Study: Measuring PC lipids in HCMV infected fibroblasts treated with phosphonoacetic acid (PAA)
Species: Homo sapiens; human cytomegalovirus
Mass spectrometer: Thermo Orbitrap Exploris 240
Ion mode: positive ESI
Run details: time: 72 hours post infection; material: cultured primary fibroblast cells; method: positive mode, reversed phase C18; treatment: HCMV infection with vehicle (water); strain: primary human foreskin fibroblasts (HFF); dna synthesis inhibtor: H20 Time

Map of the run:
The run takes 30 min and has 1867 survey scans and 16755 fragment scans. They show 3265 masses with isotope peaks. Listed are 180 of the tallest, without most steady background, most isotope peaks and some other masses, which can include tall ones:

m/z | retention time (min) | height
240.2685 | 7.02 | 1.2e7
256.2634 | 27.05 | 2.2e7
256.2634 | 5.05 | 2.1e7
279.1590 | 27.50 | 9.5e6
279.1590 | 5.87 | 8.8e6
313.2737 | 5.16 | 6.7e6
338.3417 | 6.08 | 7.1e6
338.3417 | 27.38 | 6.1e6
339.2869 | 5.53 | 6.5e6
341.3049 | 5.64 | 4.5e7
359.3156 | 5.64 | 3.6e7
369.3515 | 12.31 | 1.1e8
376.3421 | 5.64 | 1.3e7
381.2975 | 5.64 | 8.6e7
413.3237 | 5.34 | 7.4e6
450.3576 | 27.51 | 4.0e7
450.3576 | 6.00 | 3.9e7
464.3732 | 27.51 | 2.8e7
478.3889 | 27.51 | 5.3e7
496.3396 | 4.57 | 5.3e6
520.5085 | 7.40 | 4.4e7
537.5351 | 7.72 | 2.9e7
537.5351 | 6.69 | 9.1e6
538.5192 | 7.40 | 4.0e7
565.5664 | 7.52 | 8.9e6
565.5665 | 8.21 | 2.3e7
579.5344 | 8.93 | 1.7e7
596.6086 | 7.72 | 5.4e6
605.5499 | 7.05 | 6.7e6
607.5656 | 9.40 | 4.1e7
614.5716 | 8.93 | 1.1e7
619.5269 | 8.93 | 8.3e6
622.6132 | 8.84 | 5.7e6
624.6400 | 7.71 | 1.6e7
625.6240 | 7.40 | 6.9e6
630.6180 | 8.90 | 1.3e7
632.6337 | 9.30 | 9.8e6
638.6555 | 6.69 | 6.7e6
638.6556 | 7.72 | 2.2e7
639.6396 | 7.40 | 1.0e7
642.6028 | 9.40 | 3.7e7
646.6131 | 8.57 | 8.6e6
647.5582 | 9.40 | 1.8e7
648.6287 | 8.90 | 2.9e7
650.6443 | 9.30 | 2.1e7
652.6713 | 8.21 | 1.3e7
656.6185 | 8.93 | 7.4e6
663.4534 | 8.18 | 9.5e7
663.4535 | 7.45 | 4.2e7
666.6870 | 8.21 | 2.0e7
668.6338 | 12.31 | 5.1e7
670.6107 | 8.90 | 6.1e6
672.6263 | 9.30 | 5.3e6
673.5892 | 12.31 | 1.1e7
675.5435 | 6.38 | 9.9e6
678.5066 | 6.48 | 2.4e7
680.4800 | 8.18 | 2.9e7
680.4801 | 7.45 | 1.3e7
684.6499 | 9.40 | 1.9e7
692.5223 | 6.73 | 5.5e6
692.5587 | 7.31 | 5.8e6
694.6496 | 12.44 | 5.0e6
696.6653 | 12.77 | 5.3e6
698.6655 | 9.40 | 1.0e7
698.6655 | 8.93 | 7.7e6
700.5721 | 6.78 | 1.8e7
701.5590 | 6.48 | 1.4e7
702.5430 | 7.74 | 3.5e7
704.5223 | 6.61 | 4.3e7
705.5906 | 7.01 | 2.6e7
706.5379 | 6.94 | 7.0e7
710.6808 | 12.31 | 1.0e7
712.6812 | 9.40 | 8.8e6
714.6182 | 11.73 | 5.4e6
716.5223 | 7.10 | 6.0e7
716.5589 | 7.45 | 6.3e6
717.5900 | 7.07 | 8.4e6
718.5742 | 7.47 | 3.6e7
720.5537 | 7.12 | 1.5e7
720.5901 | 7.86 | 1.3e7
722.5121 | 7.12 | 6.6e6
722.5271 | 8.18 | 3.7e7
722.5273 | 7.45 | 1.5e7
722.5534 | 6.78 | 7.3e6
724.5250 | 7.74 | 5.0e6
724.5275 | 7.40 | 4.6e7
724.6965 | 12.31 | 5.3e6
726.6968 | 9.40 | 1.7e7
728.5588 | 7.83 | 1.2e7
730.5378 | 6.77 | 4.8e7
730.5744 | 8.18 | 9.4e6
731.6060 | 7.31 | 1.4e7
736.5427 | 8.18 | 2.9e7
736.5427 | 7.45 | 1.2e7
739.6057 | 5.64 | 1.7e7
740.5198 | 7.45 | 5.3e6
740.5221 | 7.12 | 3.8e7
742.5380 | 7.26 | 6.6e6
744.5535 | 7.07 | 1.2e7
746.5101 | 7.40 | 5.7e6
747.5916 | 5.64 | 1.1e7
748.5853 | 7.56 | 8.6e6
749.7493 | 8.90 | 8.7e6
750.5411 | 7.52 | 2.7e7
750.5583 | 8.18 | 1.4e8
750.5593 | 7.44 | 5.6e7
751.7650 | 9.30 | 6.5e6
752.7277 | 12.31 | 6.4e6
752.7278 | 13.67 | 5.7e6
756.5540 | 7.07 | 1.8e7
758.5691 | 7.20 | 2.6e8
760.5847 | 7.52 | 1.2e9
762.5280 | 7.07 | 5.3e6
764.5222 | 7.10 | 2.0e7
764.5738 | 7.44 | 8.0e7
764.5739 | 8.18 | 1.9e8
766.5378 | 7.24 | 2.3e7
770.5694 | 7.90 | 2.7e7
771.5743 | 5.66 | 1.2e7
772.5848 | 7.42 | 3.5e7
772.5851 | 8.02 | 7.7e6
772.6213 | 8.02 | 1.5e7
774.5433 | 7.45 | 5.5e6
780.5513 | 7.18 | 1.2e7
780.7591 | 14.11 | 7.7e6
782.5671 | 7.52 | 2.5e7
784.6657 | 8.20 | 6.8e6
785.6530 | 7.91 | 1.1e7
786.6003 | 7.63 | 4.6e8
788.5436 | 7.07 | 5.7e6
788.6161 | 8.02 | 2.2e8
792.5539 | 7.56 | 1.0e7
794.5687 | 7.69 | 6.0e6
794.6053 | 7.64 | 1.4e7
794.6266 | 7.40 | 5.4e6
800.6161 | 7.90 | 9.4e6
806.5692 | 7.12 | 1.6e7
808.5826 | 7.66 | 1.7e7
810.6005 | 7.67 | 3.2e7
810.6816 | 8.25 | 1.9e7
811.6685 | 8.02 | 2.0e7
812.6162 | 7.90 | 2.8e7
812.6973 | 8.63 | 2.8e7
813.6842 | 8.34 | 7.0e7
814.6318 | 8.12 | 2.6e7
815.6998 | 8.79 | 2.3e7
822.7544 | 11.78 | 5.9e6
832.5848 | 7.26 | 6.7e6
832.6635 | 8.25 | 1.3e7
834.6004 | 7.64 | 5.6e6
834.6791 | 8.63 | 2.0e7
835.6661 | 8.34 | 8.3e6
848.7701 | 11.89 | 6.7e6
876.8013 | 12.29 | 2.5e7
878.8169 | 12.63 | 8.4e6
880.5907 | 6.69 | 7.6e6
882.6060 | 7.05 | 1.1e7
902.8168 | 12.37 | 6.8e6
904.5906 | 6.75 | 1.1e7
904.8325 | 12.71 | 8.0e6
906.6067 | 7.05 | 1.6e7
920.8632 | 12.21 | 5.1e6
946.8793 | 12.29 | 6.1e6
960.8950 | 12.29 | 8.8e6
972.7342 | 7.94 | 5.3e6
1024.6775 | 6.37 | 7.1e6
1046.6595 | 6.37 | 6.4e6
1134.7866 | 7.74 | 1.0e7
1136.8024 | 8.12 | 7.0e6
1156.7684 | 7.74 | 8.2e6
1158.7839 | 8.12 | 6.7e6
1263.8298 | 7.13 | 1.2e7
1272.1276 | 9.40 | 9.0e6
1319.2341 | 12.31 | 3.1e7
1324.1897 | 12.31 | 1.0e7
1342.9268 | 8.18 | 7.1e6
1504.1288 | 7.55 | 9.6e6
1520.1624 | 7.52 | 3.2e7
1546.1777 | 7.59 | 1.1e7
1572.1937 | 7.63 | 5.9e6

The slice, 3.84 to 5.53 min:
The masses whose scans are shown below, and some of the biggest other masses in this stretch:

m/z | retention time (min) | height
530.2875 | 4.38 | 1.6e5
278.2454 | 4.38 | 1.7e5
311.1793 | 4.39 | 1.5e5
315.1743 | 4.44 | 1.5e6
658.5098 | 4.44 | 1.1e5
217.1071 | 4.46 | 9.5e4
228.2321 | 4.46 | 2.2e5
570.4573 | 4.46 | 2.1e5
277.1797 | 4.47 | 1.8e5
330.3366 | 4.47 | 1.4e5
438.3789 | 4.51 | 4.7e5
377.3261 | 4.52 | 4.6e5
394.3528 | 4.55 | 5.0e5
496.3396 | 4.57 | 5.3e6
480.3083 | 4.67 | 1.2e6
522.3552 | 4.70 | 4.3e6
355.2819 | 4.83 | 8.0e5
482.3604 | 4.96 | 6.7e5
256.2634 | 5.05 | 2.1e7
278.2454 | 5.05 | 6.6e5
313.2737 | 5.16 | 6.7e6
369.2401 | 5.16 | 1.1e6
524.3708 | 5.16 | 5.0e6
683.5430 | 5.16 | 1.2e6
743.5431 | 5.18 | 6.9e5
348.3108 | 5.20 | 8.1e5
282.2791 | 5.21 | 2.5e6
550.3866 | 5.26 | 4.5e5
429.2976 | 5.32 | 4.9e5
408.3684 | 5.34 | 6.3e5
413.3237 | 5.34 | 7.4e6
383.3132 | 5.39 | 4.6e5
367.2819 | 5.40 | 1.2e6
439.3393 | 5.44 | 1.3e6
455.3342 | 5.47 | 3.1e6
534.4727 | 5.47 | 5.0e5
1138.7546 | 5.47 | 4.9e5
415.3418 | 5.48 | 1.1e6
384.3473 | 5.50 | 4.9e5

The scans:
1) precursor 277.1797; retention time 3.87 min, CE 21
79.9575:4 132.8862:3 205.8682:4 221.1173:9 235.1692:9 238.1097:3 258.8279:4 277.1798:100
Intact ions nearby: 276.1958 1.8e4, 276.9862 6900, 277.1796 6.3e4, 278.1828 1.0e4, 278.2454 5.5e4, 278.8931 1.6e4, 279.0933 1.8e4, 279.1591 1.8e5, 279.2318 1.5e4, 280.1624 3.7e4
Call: Ion formula probably C17H25O3+.

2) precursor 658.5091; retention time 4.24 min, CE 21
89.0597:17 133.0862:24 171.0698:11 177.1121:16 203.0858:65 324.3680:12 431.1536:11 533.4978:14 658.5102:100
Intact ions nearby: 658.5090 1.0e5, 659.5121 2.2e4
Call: Likely formula C33H68O11 ([M+NH4]+, ion C33H72NO11+). A better scan would help confirm this. Estimated probability 0.76.
Chance of each structure for C33H68O11 [M+NH4]+: C13-Alcohol-10-ethoxylate, CCCCCCCCCCCCCOCCOCCOCCOCCOCCOCCOCCOCCOCCOCCO 0.19; none of these 0.81
Fragment ions: 658.5102 = C33H72NO11+ precursor; 203.0858 = C16H11+; 177.1121 = C8H17O4+; 133.0862 = C6H13O3+; 89.0597 = C4H9O2+

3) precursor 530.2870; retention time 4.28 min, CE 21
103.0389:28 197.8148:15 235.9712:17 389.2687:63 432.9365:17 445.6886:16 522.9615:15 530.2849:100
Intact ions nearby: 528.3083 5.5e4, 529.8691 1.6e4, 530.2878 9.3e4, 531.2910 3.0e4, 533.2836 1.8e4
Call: Ion formula probably C26H45NO8P+. A better scan would help confirm this. Estimated probability 0.79.
Fragment ions: 530.2849 = C26H45NO8P+ precursor; 389.2687 = C24H37O4+; 235.9712 = C6H5O8P+•; 103.0389 = C4H7O3+

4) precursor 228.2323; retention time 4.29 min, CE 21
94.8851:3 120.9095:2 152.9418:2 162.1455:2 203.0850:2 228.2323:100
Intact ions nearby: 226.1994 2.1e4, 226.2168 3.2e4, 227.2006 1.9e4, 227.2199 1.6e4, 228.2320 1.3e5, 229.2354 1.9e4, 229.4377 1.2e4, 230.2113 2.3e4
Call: Ion formula probably C14H30NO+. A better scan would help confirm this.

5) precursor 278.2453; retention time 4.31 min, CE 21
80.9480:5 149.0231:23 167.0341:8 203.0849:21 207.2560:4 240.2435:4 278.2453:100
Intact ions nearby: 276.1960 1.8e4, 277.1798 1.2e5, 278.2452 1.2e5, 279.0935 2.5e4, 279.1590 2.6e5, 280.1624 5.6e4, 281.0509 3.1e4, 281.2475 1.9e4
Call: The ion is C16H33NNaO+. This ion alone may not settle the call.

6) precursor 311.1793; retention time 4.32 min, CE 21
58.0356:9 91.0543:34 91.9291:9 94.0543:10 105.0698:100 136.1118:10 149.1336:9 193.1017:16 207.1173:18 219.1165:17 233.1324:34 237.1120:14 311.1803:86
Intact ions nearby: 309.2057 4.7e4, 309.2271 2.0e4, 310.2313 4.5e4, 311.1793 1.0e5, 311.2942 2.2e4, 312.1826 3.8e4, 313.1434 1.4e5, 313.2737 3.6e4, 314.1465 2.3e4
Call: Ion formula probably C24H23+. Estimated probability 0.54.
Fragment ions: 311.1803 = C24H23+ precursor; 233.1324 = C18H17+ loss of C6H6; 219.1165 = C17H15+ loss of C7H8; 207.1173 = C16H15+; 193.1017 = C15H13+; 105.0698 = C8H9+; 91.0543 = C7H7+

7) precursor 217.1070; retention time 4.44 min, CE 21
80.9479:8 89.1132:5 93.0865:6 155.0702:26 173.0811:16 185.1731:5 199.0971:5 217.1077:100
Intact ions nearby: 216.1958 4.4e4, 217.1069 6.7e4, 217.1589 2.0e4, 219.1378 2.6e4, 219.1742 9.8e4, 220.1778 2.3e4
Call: The ion is C10H17O5+. May be an in-source fragment. Estimated probability 0.98.
Fragment ions: 217.1077 = C10H17O5+ precursor; 199.0971 = C10H15O4+ loss of H2O; 173.0811 = C8H13O4+ loss of C2H4O; 155.0702 = C8H11O3+ loss of C2H6O2

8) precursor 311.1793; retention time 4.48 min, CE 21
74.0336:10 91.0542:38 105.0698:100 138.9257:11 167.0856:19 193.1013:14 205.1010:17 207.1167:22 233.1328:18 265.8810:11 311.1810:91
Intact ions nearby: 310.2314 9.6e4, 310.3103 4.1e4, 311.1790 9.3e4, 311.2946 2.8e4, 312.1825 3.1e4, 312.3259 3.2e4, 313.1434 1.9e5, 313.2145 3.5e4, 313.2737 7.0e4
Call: The ion is best explained as C24H23+.
Fragment ions: 311.1810 = C24H23+ precursor; 233.1328 = C18H17+ loss of C6H6; 207.1167 = C16H15+; 205.1010 = C16H13+; 193.1013 = C15H13+; 167.0856 = C13H11+; 105.0698 = C8H9+; 91.0542 = C7H7+

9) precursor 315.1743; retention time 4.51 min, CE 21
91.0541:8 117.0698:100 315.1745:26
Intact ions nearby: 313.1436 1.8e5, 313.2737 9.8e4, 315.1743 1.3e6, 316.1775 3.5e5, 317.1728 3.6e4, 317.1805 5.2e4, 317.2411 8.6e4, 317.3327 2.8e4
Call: Ion formula probably C23H23O+. Estimated probability 0.78.
Fragment ions: 315.1745 = C23H23O+ precursor; 117.0698 = C9H9+; 91.0541 = C7H7+

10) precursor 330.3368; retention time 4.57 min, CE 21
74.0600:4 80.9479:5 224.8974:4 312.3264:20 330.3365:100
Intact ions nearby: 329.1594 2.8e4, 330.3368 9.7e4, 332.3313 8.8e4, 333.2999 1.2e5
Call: The ion is C20H44NO2+. Estimated probability 0.99.
Fragment ions: 330.3365 = C20H44NO2+ precursor; 312.3264 = C20H42NO+ loss of H2O; 74.0600 = C3H8NO+

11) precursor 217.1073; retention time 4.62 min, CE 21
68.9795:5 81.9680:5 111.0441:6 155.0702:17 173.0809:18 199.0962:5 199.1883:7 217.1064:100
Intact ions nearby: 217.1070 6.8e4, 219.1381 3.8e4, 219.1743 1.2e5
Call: Ion formula probably C10H17O5+. This spectrum alone may not be enough to confirm it. Estimated probability 0.78.
Chance of each structure: bis(2-hydroxyethyl) hexanedioate, O=C(CCCCC(=O)OCCO)OCCO as [M+H-H2O]+ 0.10; Lactone G (AA-DEG), O=C1CCCCC(=O)OCCOCCO1 as [M+H]+ 0.10; 6-[2-(2-hydroxyethoxy)ethoxy]-6-oxohexanoic acid, O=C(O)CCCCC(=O)OCCOCCO as [M+H-H2O]+ 0.07; none of these 0.73
Fragment ions: 217.1064 = C10H17O5+ precursor; 199.0962 = C10H15O4+ loss of H2O; 173.0809 = C8H13O4+ loss of C2H4O; 155.0702 = C8H11O3+ loss of C2H6O2; 111.0441 = C6H7O2+

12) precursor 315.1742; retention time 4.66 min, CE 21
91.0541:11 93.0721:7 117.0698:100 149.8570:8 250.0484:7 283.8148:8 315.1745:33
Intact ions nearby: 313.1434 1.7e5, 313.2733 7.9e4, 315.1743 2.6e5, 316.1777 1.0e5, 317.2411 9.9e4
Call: Ion formula probably C23H23O+. A better scan would help confirm this. Estimated probability 0.76.
Fragment ions: 315.1745 = C23H23O+ precursor; 117.0698 = C9H9+; 91.0541 = C7H7+

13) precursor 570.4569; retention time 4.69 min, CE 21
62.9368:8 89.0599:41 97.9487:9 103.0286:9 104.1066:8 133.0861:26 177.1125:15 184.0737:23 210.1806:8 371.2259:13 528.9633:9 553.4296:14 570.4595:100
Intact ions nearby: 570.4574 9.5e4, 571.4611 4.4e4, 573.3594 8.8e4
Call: Neutral losses: NH3 to 553.4296. Formula: undetermined. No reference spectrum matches.

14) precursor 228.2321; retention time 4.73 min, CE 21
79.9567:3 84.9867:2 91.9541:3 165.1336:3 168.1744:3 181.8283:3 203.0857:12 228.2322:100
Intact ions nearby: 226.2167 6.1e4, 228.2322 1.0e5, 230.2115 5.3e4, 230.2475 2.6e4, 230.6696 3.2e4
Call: Ion formula probably C14H30NO+. A better scan would help confirm this.

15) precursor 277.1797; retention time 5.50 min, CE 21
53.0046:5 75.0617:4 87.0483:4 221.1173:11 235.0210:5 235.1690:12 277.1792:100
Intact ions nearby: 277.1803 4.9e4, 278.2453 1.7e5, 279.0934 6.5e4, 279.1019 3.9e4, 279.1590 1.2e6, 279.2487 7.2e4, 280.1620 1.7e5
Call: Ion formula probably C17H25O3+. Estimated probability 0.87.
Chance of each structure for C17H24O3 [M+H]+: COc1cc(CC=C(C)C)c(O)c2c1CCC(C)(C)O2 0.12; COc1c2c(cc3c1OC(C)(C)CC3)OC(C)(C)CC2 0.04; none of these 0.84
Fragment ions: 277.1792 = C17H25O3+ precursor; 235.1690 = C15H23O2+ loss of C2H2O; 221.1173 = C13H17O3+ loss of C4H8

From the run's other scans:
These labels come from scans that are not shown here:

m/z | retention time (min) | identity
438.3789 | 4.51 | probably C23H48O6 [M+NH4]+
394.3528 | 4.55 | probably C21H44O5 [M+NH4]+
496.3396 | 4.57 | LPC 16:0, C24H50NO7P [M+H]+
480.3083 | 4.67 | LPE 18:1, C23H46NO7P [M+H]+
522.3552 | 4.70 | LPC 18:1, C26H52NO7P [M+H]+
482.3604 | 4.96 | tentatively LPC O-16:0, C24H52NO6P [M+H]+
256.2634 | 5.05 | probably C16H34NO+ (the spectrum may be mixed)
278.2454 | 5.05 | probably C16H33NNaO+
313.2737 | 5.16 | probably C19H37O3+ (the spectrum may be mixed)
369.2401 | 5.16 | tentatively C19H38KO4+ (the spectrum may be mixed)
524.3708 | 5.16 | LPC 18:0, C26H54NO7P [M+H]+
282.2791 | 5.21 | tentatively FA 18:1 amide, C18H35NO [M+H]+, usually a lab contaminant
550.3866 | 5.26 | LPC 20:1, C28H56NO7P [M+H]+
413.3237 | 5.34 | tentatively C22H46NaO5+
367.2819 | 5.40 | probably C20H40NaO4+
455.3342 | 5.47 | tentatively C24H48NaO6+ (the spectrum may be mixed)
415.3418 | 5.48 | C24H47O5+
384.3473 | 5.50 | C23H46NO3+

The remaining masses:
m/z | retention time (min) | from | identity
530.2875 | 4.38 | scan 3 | tentatively C26H45NO8P+
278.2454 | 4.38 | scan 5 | probably C16H33NNaO+
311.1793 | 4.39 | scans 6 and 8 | tentatively C24H23+
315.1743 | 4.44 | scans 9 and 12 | tentatively C23H23O+
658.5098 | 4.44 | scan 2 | probably C33H68O11 [M+NH4]+
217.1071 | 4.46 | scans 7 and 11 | probably C10H17O5+
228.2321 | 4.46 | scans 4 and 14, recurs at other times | tentatively C14H30NO+ (perhaps background, or a peak's tail)
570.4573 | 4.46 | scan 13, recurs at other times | not assigned (perhaps background, or a peak's tail)
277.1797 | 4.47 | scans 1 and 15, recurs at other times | tentatively C17H25O3+ (perhaps background, or a peak's tail)
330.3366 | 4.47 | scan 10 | C20H44NO2+
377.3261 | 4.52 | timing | probably [M+H]+ of the molecule that gives 394.3528 (C21H44O5)
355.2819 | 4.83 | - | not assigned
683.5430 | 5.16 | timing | probably [2M+Na]+ of the molecule that gives 369.2401 (tentatively C19H38O4)
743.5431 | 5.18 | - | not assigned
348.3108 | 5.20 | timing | probably [M+NH4]+ of the molecule that gives 369.2401 (tentatively C19H38O4)
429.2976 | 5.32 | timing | probably [M+K]+ of the molecule that gives 413.3237 (tentatively C22H46O5)
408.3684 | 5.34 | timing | probably [M+NH4]+ of the molecule that gives 413.3237 (tentatively C22H46O5)
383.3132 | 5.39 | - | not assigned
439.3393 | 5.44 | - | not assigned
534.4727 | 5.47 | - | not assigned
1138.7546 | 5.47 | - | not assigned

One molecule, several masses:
- At 4.55 min, 2 masses probably come from one molecule, C21H44O5: 394.3528 [M+NH4]+ and 377.3261 [M+H]+.
- At 5.16 min, 3 masses probably come from one molecule, C19H38O4: 369.2401 [M+K]+, 348.3108 [M+NH4]+ and 683.5430 [2M+Na]+.
- At 5.34 min, 3 masses probably come from one molecule, C22H46O5: 413.3237 [M+Na]+, 408.3684 [M+NH4]+ and 429.2976 [M+K]+.